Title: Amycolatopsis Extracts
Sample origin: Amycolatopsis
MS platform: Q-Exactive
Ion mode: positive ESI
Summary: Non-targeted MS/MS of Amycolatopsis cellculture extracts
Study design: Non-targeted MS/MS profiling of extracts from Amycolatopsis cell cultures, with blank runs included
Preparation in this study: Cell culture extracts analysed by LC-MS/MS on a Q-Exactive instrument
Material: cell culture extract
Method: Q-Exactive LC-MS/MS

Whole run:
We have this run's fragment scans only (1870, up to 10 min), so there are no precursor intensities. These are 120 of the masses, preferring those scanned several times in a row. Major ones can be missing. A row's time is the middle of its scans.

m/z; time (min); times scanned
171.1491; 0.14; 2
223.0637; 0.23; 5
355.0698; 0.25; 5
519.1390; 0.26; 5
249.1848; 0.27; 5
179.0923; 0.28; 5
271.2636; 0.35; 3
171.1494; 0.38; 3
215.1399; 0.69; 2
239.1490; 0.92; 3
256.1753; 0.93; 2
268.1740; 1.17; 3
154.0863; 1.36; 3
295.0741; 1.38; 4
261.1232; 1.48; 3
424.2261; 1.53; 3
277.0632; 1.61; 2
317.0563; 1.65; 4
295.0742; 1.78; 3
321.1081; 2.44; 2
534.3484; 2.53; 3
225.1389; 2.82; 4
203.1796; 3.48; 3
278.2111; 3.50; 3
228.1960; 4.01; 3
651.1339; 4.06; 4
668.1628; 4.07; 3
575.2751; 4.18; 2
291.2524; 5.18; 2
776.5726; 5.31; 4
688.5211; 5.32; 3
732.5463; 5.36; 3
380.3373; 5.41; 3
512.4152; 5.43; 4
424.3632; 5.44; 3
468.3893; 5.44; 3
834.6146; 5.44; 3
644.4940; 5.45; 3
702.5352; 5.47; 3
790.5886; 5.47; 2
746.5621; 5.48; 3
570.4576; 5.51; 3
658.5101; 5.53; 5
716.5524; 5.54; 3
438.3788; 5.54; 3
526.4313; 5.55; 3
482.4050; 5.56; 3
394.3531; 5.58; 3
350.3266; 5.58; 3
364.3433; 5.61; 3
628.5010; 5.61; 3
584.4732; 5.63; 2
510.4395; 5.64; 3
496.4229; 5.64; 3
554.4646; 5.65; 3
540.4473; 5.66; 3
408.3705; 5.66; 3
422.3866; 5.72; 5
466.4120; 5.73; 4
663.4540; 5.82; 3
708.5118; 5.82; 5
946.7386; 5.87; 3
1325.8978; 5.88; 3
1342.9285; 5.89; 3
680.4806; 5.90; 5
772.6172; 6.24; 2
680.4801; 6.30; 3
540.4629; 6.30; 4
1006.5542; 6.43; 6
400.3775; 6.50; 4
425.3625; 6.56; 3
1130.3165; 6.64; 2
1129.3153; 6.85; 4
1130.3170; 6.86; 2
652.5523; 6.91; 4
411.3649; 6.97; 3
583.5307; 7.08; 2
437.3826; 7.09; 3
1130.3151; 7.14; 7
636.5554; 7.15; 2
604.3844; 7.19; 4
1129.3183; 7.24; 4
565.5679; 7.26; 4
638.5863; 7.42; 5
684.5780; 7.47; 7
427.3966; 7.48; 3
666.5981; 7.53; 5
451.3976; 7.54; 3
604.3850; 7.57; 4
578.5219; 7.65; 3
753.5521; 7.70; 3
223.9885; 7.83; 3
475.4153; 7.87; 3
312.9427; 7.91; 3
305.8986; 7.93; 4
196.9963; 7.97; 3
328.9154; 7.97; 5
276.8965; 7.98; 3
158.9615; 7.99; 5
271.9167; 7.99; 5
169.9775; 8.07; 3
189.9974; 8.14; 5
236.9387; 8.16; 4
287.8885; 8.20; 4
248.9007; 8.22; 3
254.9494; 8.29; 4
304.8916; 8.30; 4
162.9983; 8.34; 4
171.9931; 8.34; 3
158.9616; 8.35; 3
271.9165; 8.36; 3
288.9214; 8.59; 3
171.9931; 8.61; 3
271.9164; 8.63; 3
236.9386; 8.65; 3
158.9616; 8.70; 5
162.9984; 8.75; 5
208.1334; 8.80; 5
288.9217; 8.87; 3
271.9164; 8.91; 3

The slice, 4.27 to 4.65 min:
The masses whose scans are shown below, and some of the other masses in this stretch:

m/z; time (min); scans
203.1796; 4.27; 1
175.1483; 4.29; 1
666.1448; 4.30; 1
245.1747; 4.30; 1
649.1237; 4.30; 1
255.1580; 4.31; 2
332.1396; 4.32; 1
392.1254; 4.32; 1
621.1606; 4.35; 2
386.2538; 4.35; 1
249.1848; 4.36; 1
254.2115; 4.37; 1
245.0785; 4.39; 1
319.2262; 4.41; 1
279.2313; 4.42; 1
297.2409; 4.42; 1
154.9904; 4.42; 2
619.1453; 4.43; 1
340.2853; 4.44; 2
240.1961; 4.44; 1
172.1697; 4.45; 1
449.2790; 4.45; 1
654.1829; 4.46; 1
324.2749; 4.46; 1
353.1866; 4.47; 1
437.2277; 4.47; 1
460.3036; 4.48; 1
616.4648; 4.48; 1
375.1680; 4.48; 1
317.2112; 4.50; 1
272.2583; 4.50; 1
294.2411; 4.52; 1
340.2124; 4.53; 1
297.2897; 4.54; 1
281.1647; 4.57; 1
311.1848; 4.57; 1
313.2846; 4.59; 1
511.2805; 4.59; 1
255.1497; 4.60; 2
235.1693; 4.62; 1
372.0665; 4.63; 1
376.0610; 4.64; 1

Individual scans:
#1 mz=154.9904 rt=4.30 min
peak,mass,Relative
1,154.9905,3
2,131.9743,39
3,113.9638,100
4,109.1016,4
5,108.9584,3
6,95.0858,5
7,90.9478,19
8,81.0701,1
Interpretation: Likely iron adduct ion: FeC4H7N2O+. Estimated probability 0.92.

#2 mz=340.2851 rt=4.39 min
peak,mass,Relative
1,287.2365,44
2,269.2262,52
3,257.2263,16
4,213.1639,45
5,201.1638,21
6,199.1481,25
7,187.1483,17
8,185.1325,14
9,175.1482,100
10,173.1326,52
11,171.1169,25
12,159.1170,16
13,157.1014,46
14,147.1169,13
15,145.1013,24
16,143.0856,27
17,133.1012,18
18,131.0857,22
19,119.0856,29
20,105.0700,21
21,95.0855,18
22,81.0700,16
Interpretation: Likely formula C20H34O3 ([M+NH4]+, ion C20H38NO3+). Estimated probability 0.85.
Peaks: m/z 81.0700 C6H9+ | m/z 95.0855 C7H11+ | m/z 105.0700 C8H9+ | m/z 119.0856 C9H11+ | m/z 131.0857 C10H11+ | m/z 133.1012 C10H13+ | m/z 143.0856 C11H11+ | m/z 145.1013 C11H13+ | m/z 147.1169 C11H15+ | m/z 157.1014 C12H13+ | m/z 159.1170 C12H15+ | m/z 171.1169 C13H15+ | m/z 173.1326 C13H17+ | m/z 175.1482 C13H19+ | m/z 185.1325 C14H17+ | m/z 187.1483 C14H19+ | m/z 257.2263 C19H29+ | m/z 269.2262 C20H29+ | m/z 287.2365 C20H31O+ (2 H2O + NH3 lost)

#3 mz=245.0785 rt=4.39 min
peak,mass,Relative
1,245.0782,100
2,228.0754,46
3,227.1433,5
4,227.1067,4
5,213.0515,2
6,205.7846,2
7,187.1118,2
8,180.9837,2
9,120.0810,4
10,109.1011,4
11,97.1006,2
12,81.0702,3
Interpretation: Likely formula C12H14O4 ([M+Na]+, ion C12H14NaO4+). Estimated probability 0.77.
Peaks: m/z 81.0702 C6H9+ | m/z 109.1011 C8H13+ | m/z 213.0515 C11H10NaO3+ (CH4O lost) | m/z 228.0754 C12H13NaO3+• | m/z 245.0782 C12H14NaO4+ (precursor)

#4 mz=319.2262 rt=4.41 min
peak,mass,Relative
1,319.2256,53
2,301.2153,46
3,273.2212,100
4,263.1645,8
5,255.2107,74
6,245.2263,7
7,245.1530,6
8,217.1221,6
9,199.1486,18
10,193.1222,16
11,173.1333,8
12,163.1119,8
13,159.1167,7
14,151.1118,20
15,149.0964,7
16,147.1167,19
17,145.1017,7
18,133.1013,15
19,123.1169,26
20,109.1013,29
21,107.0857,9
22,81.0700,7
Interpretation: Ion formula C20H31O3+; adduct and structure open. Estimated probability 1.00. Likely class: Prenol lipids.
Peaks: m/z 81.0700 C6H9+ | m/z 107.0857 C8H11+ | m/z 109.1013 C8H13+ | m/z 123.1169 C9H15+ | m/z 133.1013 C10H13+ | m/z 145.1017 C11H13+ | m/z 147.1167 C11H15+ | m/z 149.0964 C10H13O+ | m/z 151.1118 C10H15O+ | m/z 159.1167 C12H15+ | m/z 163.1119 C11H15O+ | m/z 173.1333 C13H17+ | m/z 193.1222 C12H17O2+ | m/z 199.1486 C15H19+ | m/z 217.1221 C14H17O2+ | m/z 245.1530 C16H21O2+ (C4H10O lost) | m/z 245.2263 C18H29+ (C2H2O3 lost) | m/z 255.2107 C19H27+ (CH2O2 + H2O lost) | m/z 263.1645 C16H23O3+ (C4H8 lost) | m/z 273.2212 C19H29O+ (CH2O2 lost) | m/z 301.2153 C20H29O2+ (H2O lost) | m/z 319.2256 C20H31O3+ (precursor)

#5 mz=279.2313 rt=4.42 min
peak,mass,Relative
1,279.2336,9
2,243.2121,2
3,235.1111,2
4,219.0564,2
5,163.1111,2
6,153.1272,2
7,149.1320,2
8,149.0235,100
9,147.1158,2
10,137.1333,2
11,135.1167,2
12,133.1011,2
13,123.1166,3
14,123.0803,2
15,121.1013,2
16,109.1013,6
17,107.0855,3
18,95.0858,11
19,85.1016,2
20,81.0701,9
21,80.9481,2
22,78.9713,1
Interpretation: Ion formula C18H31O2+; adduct and structure open. Some main peaks are unassigned, so the spectrum may be mixed.

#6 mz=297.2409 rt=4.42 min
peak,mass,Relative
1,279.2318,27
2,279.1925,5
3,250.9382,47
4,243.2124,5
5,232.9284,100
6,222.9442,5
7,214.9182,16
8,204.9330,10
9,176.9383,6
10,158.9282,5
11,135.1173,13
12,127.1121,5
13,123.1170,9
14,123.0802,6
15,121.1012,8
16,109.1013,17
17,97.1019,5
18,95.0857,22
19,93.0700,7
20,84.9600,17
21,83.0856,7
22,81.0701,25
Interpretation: Likely inorganic or metal-containing ion. Estimated probability 0.80.

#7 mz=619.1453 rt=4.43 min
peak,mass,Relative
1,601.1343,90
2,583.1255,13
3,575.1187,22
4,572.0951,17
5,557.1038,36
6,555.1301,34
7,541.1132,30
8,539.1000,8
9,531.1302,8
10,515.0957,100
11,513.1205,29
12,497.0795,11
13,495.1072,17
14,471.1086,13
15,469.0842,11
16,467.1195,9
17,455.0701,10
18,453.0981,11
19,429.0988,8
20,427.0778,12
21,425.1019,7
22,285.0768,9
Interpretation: Likely formula C32H26O13 ([M+H]+, ion C32H27O13+). Estimated probability 0.96.
Peaks: m/z 285.0768 C16H13O5+ | m/z 425.1019 C26H17O6+ | m/z 429.0988 C25H17O7+ | m/z 453.0981 C27H17O7+ | m/z 471.1086 C27H19O8+ | m/z 495.1072 C29H19O8+ | m/z 513.1205 C29H21O9+ | m/z 515.0957 C28H19O10+ | m/z 531.1302 C29H23O10+ (C3H4O3 lost) | m/z 539.1000 C30H19O10+ | m/z 541.1132 C30H21O10+ (C2H6O3 lost) | m/z 555.1301 C31H23O10+ (CH2O2 + H2O lost) | m/z 572.0951 C30H20O12+• | m/z 575.1187 C30H23O12+ (C2H4O lost) | m/z 583.1255 C32H23O11+ (2 H2O lost) | m/z 601.1343 C32H25O12+ (H2O lost)

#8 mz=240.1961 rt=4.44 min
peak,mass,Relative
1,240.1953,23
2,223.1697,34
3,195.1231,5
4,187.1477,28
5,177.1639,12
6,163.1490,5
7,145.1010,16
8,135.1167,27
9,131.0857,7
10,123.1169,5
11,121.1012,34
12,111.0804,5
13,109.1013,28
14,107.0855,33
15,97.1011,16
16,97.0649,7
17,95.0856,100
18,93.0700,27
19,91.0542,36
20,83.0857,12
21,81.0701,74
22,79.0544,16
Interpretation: Ion formula C14H26NO2+; adduct and structure open. Estimated probability 0.99.
Peaks: m/z 79.0544 C6H7+ | m/z 81.0701 C6H9+ | m/z 83.0857 C6H11+ | m/z 91.0542 C7H7+ | m/z 93.0700 C7H9+ | m/z 95.0856 C7H11+ | m/z 97.0649 C6H9O+ | m/z 97.1011 C7H13+ | m/z 107.0855 C8H11+ | m/z 109.1013 C8H13+ | m/z 111.0804 C7H11O+ | m/z 121.1012 C9H13+ | m/z 123.1169 C9H15+ | m/z 131.0857 C10H11+ | m/z 135.1167 C10H15+ | m/z 145.1010 C11H13+ | m/z 163.1490 C12H19+ (C2H7NO2 lost) | m/z 177.1639 C13H21+ (CH5NO2 lost) | m/z 187.1477 C14H19+ (2 H2O + NH3 lost) | m/z 223.1697 C14H23O2+ (NH3 lost) | m/z 240.1953 C14H26NO2+ (precursor)

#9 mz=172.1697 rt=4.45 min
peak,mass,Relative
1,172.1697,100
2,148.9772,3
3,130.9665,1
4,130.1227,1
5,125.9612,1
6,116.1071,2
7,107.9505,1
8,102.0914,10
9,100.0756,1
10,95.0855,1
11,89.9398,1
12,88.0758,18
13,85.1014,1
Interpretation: Likely formula C10H21NO ([M+H]+, ion C10H22NO+). Estimated probability 0.99.
Candidates for C10H21NO [M+H]+, with the chance of each: Decanamide, CCCCCCCCCC(N)=O 0.12 | N,N-Dimethyloctanamide, CCCCCCCC(=O)N(C)C 0.07 | none of these 0.81
Peaks: m/z 85.1014 C6H13+ (C4H9NO lost) | m/z 88.0758 C4H10NO+ (C6H12 lost) | m/z 100.0756 C5H10NO+ (C5H12 lost) | m/z 102.0914 C5H12NO+ (C5H10 lost) | m/z 116.1071 C6H14NO+ (C4H8 lost) | m/z 172.1697 C10H22NO+ (precursor)

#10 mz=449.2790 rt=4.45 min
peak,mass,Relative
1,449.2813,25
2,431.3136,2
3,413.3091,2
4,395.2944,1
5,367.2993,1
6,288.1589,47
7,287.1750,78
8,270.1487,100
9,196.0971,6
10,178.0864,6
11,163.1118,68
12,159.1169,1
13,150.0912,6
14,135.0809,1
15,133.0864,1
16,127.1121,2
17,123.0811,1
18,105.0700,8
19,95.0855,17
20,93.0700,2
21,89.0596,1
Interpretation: Likely formula C28H36N2O3 ([M+H]+, ion C28H37N2O3+). Estimated probability 0.74.
Peaks: m/z 95.0855 C7H11+ | m/z 105.0700 C8H9+ | m/z 150.0912 C9H12NO+ | m/z 163.1118 C11H15O+ | m/z 178.0864 C10H12NO2+ | m/z 196.0971 C10H14NO3+ | m/z 270.1487 C17H20NO2+ | m/z 287.1750 C17H23N2O2+ | m/z 288.1589 C17H22NO3+ | m/z 449.2813 C28H37N2O3+ (precursor)

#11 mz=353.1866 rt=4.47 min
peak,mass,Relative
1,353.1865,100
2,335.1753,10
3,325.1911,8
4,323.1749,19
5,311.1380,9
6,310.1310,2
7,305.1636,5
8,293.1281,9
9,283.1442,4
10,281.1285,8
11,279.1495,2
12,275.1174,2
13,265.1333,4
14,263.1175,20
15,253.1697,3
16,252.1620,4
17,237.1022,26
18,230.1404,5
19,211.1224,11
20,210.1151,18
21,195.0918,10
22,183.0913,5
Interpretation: Likely formula C21H24N2O3 ([M+H]+, ion C21H25N2O3+). Estimated probability 0.97.
Peaks: m/z 183.0913 C12H11N2+ | m/z 195.0918 C13H11N2+ | m/z 210.1151 C14H14N2+• | m/z 211.1224 C14H15N2+ | m/z 230.1404 C14H18N2O+• | m/z 237.1022 C15H13N2O+ | m/z 252.1620 C17H20N2+• | m/z 253.1697 C17H21N2+ | m/z 263.1175 C17H15N2O+ (C4H10O2 lost) | m/z 265.1333 C17H17N2O+ (C4H8O2 lost) | m/z 275.1174 C18H15N2O+ | m/z 279.1495 C18H19N2O+ (C3H6O2 lost) | m/z 281.1285 C17H17N2O2+ (C4H8O lost) | m/z 283.1442 C17H19N2O2+ (C4H6O lost) | m/z 293.1281 C18H17N2O2+ (C3H8O lost) | m/z 305.1636 C20H21N2O+ (CH4O2 lost) | m/z 311.1380 C18H19N2O3+ (C3H6 lost) | m/z 323.1749 C20H23N2O2+ (CH2O lost) | m/z 325.1911 C20H25N2O2+ (CO lost) | m/z 335.1753 C21H23N2O2+ (H2O lost) | m/z 353.1865 C21H25N2O3+ (precursor)

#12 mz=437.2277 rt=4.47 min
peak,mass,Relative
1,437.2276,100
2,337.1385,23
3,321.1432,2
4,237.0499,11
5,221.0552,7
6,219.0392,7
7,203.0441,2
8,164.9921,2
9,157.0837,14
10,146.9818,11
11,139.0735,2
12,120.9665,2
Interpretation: Likely formula C18H39O8P ([M+Na]+, ion C18H39NaO8P+). Estimated probability 0.97. Likely class: Organic phosphoric acids and derivatives.
Candidates for C18H39O8P [M+Na]+, with the chance of each: bis(2-butoxyethyl) 2-(4-hydroxybutoxy)ethyl phosphate, CCCCOCCOP(=O)(OCCOCCCC)OCCOCCCCO 0.36 | bis(2-butoxyethyl) 2-(3-hydroxybutoxy)ethyl phosphate, CCCCOCCOP(=O)(OCCOCCCC)OCCOCCC(C)O 0.25 | bis(2-butoxyethyl) 2-(2-hydroxybutoxy)ethyl phosphate, CCCCOCCOP(=O)(OCCOCCCC)OCCOCC(O)CC (in silico) 0.04 | none of these 0.35
Peaks: m/z 139.0735 C6H12NaO2+ | m/z 146.9818 C2H5NaO4P+ | m/z 157.0837 C6H14NaO3+ | m/z 164.9921 C2H7NaO5P+ | m/z 203.0441 C6H13NaO4P+ | m/z 219.0392 C6H13NaO5P+ | m/z 221.0552 C6H15NaO5P+ | m/z 237.0499 C6H15NaO6P+ | m/z 321.1432 C12H27NaO6P+ | m/z 337.1385 C12H27NaO7P+ | m/z 437.2276 C18H39NaO8P+ (precursor)

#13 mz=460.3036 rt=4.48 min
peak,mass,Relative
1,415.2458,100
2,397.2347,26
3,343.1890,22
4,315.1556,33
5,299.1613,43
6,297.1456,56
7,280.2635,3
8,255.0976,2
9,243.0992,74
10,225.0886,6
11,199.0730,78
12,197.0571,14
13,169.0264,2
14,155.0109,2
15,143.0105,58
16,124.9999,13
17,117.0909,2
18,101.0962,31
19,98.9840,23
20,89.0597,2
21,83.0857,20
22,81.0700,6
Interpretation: Likely formula C20H43O8P ([M+NH4]+, ion C20H47NO8P+). Estimated probability 0.77.
Peaks: m/z 81.0700 C6H9+ | m/z 83.0857 C6H11+ | m/z 98.9840 H4O4P+ | m/z 101.0962 C6H13O+ | m/z 124.9999 C2H6O4P+ | m/z 143.0105 C2H8O5P+ | m/z 197.0571 C6H14O5P+ | m/z 199.0730 C6H16O5P+ | m/z 225.0886 C8H18O5P+ | m/z 243.0992 C8H20O6P+ | m/z 299.1613 C12H28O6P+ | m/z 315.1556 C12H28O7P+ | m/z 343.1890 C14H32O7P+ | m/z 397.2347 C18H38O7P+ | m/z 415.2458 C18H40O8P+ (C2H7N lost)

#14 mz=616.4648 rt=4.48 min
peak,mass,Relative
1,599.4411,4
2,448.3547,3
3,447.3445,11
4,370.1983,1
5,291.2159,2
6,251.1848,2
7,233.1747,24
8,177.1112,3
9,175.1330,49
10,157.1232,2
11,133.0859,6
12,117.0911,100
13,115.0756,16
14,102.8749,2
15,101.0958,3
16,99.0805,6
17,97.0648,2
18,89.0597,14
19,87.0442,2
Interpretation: PPG (10), CC(O)COC(C)COC(C)COC(C)COC(C)COC(C)COC(C)COC(C)COC(C)COC(C)CO or a close isomer (C30H62O11, [M+NH4]+). Estimated probability 0.94. Likely class: Organooxygen compounds.
Candidates for C30H62O11 [M+NH4]+, with the chance of each: PPG (10), CC(O)COC(C)COC(C)COC(C)COC(C)COC(C)COC(C)COC(C)COC(C)COC(C)CO 0.47 | CC(O)COC(C)COC(C)COC(C)COC(C)COCC(C)OCC(C)OCC(C)OCC(C)OCC(C)O 0.10 | none of these 0.43
Peaks: m/z 89.0597 C4H9O2+ | m/z 99.0805 C6H11O+ | m/z 115.0756 C6H11O2+ | m/z 117.0911 C6H13O2+ | m/z 133.0859 C6H13O3+ | m/z 175.1330 C9H19O3+ | m/z 233.1747 C12H25O4+

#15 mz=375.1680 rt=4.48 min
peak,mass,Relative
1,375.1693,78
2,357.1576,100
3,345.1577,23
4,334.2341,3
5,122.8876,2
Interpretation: Elutes with scan 11, and together they fit one molecule, C21H24N2O3, as [M+H]+ there and [M+Na]+ here. That would make the ion C21H24N2NaO3+.
Peaks: m/z 345.1577 C20H22N2NaO2+ (CH2O lost) | m/z 357.1576 C21H22N2NaO2+ (H2O lost) | m/z 375.1693 C21H24N2NaO3+ (precursor)

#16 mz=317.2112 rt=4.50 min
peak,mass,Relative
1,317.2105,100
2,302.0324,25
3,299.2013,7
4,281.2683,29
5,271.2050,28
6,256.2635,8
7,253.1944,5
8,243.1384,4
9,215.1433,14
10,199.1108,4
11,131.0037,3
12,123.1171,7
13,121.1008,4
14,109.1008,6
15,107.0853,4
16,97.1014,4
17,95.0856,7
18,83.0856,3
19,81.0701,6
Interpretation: Ion formula C20H29O3+; adduct and structure open. Estimated probability 0.98.
Candidates for C20H28O3 [M+H]+, with the chance of each: Pisiferic acid, CC(C)c1cc2c(cc1O)C1(C(=O)O)CCCC(C)(C)C1CC2 0.29 | CC(C)(O)c1ccc2c(c1)CCC1C(C)(C(=O)O)CCCC21C 0.23 | 4beta-Carboxy-19-nortotarol, CC(C)c1c(O)ccc2c1CCC1C(C)(C(=O)O)CCCC21C 0.09 | 6-Hydroxysugiol, CC(C)c1cc2c(cc1O)C1(C)CCCC(C)(C)C1C(O)C2=O 0.06 | CC1=CCCC2C1(C)CCC(C(=O)O)C2(C)CCc1ccoc1 0.05 | none of these 0.28
Peaks: m/z 81.0701 C6H9+ | m/z 83.0856 C6H11+ | m/z 95.0856 C7H11+ | m/z 97.1014 C7H13+ | m/z 107.0853 C8H11+ | m/z 109.1008 C8H13+ | m/z 121.1008 C9H13+ | m/z 123.1171 C9H15+ | m/z 199.1108 C14H15O+ | m/z 215.1433 C15H19O+ | m/z 243.1384 C16H19O2+ (C4H10O lost) | m/z 253.1944 C19H25+ (CH2O2 + H2O lost) | m/z 271.2050 C19H27O+ (CH2O2 lost) | m/z 299.2013 C20H27O2+ (H2O lost) | m/z 317.2105 C20H29O3+ (precursor)

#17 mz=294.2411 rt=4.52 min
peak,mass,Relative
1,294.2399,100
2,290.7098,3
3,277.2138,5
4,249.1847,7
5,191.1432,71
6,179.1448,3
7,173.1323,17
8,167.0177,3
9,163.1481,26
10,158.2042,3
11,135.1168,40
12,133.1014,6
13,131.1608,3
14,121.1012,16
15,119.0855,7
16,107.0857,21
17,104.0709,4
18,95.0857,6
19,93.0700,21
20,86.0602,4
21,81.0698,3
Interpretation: By mass alone: 163.1481 C12H19+, 135.1168 C10H15+, 133.1014 C10H13+, 121.1012 C9H13+, 119.0855 C9H11+, 107.0857 C8H11+, 104.0709 C4H10NO2+, 95.0857 C7H11+, 93.0700 C7H9+, 86.0602 C4H8NO+. No confident formula. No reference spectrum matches.

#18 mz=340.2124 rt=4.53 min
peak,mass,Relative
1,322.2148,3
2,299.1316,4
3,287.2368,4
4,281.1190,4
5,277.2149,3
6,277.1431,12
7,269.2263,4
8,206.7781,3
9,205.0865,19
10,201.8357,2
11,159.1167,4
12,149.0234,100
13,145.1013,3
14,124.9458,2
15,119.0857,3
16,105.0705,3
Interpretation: Likely formula C18H26O5 ([M+NH4]+, ion C18H30NO5+). Estimated probability 0.96. Likely class: Benzene and substituted derivatives.
Peaks: m/z 149.0234 C8H5O3+ | m/z 277.1431 C16H21O4+

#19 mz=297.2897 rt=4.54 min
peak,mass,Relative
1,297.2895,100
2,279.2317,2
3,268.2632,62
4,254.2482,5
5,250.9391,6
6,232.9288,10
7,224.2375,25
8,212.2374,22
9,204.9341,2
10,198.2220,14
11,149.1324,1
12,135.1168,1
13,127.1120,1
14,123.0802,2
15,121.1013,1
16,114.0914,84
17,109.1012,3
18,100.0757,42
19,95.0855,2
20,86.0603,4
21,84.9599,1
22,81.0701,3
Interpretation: Tentative formulas, best first: C18H37N2O+ 0.38. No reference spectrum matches.

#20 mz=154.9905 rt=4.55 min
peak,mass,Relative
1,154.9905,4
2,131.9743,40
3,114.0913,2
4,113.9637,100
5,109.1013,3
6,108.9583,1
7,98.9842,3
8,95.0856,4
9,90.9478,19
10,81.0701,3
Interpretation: Likely inorganic or metal-containing ion. Estimated probability 0.80.

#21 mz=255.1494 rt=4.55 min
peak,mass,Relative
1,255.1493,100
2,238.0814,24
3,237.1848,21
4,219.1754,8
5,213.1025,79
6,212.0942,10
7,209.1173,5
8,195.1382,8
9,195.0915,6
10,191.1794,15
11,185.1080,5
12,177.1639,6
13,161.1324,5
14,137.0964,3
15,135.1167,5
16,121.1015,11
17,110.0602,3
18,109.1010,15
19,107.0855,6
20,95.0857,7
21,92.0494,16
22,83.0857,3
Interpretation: Neutral losses: C3H6 to 213.1025. By mass alone: 161.1324 C12H17+, 135.1167 C10H15+, 121.1015 C9H13+, 109.1010 C8H13+, 107.0855 C8H11+, 95.0857 C7H11+, 92.0494 C6H6N+. No confident formula. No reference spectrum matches.

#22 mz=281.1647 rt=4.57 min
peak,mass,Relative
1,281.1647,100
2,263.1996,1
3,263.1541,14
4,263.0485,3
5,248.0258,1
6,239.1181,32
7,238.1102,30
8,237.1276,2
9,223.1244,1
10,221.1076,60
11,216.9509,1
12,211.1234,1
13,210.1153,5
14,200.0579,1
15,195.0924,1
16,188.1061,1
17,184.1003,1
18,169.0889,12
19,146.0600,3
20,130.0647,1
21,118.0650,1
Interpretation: Likely formula C18H20N2O ([M+H]+, ion C18H21N2O+). Estimated probability 0.96.
Peaks: m/z 146.0600 C9H8NO+ | m/z 169.0889 C12H11N+• | m/z 221.1076 C15H13N2+ (C3H8O lost) | m/z 238.1102 C15H14N2O+• | m/z 239.1181 C15H15N2O+ (C3H6 lost) | m/z 263.1541 C18H19N2+ (H2O lost) | m/z 281.1647 C18H21N2O+ (precursor)

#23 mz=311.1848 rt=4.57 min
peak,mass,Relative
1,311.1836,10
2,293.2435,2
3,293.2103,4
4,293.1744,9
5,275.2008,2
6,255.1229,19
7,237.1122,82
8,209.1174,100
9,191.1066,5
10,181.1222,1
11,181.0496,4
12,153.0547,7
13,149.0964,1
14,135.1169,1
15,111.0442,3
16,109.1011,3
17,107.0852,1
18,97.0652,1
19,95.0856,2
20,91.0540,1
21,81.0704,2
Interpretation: Likely formula C17H26O5 ([M+H]+, ion C17H27O5+). Estimated probability 0.83.
Peaks: m/z 153.0547 C8H9O3+ | m/z 181.0496 C9H9O4+ | m/z 191.1066 C12H15O2+ | m/z 209.1174 C12H17O3+ | m/z 237.1122 C13H17O4+ (C4H10O lost) | m/z 255.1229 C13H19O5+ (C4H8 lost) | m/z 293.1744 C17H25O4+ (H2O lost) | m/z 311.1836 C17H27O5+ (precursor)

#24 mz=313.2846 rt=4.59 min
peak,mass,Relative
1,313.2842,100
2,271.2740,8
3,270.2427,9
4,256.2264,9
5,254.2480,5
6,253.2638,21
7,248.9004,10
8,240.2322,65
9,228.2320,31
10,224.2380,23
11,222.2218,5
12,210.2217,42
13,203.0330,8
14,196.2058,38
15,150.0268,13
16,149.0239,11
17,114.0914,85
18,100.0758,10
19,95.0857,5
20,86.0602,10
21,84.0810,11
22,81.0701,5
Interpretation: Ion formula C18H37N2O2+; adduct and structure open. Estimated probability 0.97.
Peaks: m/z 81.0701 C6H9+ | m/z 84.0810 C5H10N+ | m/z 86.0602 C4H8NO+ | m/z 95.0857 C7H11+ | m/z 100.0758 C5H10NO+ | m/z 114.0914 C6H12NO+ | m/z 196.2058 C13H26N+ | m/z 210.2217 C14H28N+ | m/z 222.2218 C15H28N+ (C3H9NO2 lost) | m/z 224.2380 C15H30N+ (C3H7NO2 lost) | m/z 228.2320 C14H30NO+ (C4H7NO lost) | m/z 240.2322 C15H30NO+ (C3H7NO lost) | m/z 253.2638 C16H33N2+ (C2H4O2 lost) | m/z 254.2480 C16H32NO+ (C2H5NO lost) | m/z 256.2264 C15H30NO2+ (C3H7N lost) | m/z 270.2427 C16H32NO2+ (C2H5N lost) | m/z 271.2740 C16H35N2O+ (C2H2O lost) | m/z 313.2842 C18H37N2O2+ (precursor)

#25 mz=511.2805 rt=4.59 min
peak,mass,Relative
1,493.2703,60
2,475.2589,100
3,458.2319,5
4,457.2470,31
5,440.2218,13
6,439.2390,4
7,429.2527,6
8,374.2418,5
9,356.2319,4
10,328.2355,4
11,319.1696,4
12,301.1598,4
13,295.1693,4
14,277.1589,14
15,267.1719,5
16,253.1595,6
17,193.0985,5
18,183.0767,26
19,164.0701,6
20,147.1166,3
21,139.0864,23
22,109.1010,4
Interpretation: Likely formula C29H38N2O6 ([M+H]+, ion C29H39N2O6+). Estimated probability 0.96.
Peaks: m/z 139.0864 C7H11N2O+ | m/z 164.0701 C9H10NO2+ | m/z 183.0767 C8H11N2O3+ | m/z 253.1595 C18H21O+ | m/z 267.1719 C14H23N2O3+ | m/z 277.1589 C20H21O+ | m/z 319.1696 C22H23O2+ | m/z 429.2527 C28H33N2O2+ | m/z 440.2218 C29H30NO3+ | m/z 457.2470 C29H33N2O3+ (3 H2O lost) | m/z 458.2319 C29H32NO4+ (2 H2O + NH3 lost) | m/z 475.2589 C29H35N2O4+ (2 H2O lost) | m/z 493.2703 C29H37N2O5+ (H2O lost)

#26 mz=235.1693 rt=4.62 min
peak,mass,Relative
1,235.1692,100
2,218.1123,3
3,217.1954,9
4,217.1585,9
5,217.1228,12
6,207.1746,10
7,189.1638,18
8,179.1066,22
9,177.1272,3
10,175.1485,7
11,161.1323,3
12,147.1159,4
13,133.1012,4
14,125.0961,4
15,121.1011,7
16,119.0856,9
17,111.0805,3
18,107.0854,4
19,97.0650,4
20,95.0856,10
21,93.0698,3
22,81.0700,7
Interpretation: Likely formula C15H22O2 ([M+H]+, ion C15H23O2+). Estimated probability 0.80.
Candidates for C15H22O2 [M+H]+, with the chance of each: Valerenic acid, CC(=CC1CCC(C)C2CCC(C)=C12)C(=O)O 0.46 | Polygodial, CC1(C)CCCC2(C)C(C=O)C(C=O)=CCC12 0.10 | CC1=C2CCC(C(=O)O)C23CCC(C3)C1(C)C 0.04 | none of these 0.40
Peaks: m/z 81.0700 C6H9+ | m/z 93.0698 C7H9+ | m/z 95.0856 C7H11+ | m/z 97.0650 C6H9O+ | m/z 107.0854 C8H11+ | m/z 111.0805 C7H11O+ | m/z 119.0856 C9H11+ | m/z 121.1011 C9H13+ | m/z 125.0961 C8H13O+ | m/z 133.1012 C10H13+ | m/z 147.1159 C11H15+ (C4H8O2 lost) | m/z 161.1323 C12H17+ (C3H6O2 lost) | m/z 175.1485 C13H19+ (C2H4O2 lost) | m/z 177.1272 C12H17O+ (C3H6O lost) | m/z 179.1066 C11H15O2+ (C4H8 lost) | m/z 189.1638 C14H21+ (CH2O2 lost) | m/z 207.1746 C14H23O+ (CO lost) | m/z 217.1585 C15H21O+ (H2O lost) | m/z 235.1692 C15H23O2+ (precursor)

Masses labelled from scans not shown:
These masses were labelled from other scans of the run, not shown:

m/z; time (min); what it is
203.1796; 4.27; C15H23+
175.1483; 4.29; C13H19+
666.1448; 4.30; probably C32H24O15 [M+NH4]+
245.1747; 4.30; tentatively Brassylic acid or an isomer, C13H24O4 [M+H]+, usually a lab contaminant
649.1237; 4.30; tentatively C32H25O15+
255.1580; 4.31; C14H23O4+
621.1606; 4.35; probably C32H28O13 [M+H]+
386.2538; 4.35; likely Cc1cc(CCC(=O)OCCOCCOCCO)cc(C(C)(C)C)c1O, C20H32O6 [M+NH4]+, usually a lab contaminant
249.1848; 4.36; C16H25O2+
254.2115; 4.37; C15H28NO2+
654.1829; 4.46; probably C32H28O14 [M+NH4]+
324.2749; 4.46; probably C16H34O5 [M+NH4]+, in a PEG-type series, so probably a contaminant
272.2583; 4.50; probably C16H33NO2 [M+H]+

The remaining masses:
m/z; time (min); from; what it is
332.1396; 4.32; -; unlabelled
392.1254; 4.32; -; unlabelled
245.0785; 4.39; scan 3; probably C12H14O4 [M+Na]+
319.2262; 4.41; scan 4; C20H31O3+
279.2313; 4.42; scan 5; probably C18H31O2+ (the spectrum may be mixed)
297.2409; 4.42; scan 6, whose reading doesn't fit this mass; unlabelled
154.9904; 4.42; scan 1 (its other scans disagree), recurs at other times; probably an iron adduct ion (perhaps background, or a peak's tail)
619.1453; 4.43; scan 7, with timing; probably [M+H-H2O]+ of the molecule that gives 654.1829 (C32H28O14)
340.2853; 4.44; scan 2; probably C20H34O3 [M+NH4]+
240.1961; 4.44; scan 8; C14H26NO2+
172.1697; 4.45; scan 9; probably C10H21NO [M+H]+
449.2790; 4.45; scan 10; probably C28H36N2O3 [M+H]+
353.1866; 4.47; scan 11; probably C21H24N2O3 [M+H]+
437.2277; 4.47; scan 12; probably C18H39O8P [M+Na]+
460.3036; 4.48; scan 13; probably C20H43O8P [M+NH4]+
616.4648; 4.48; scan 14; PPG (10) or an isomer, C30H62O11 [M+NH4]+, usually a lab contaminant
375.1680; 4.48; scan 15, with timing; probably [M+Na]+ of the molecule that gives 353.1866 (C21H24N2O3)
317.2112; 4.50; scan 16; C20H29O3+
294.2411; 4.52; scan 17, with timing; probably [M+Na]+ of the molecule that gives 272.2583 (C16H33NO2)
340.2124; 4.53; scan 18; probably C18H26O5 [M+NH4]+
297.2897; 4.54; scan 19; unlabelled
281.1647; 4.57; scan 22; probably C18H20N2O [M+H]+
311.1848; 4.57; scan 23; probably C17H26O5 [M+H]+
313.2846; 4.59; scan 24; C18H37N2O2+
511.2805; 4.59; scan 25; probably C29H38N2O6 [M+H]+
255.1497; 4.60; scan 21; unlabelled
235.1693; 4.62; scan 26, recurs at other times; probably C15H22O2 [M+H]+ (perhaps background, or a peak's tail)
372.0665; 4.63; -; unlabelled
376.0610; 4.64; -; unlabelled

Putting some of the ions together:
- At 4.46 min, 2 masses probably come from one molecule, C32H28O14: 654.1829 [M+NH4]+ and 619.1453 [M+H-H2O]+.
- At 4.47 min, 2 masses probably come from one molecule, C21H24N2O3: 353.1866 [M+H]+ and 375.1680 [M+Na]+.
- At 4.50 min, 2 masses probably come from one molecule, C16H33NO2: 272.2583 [M+H]+ and 294.2411 [M+Na]+.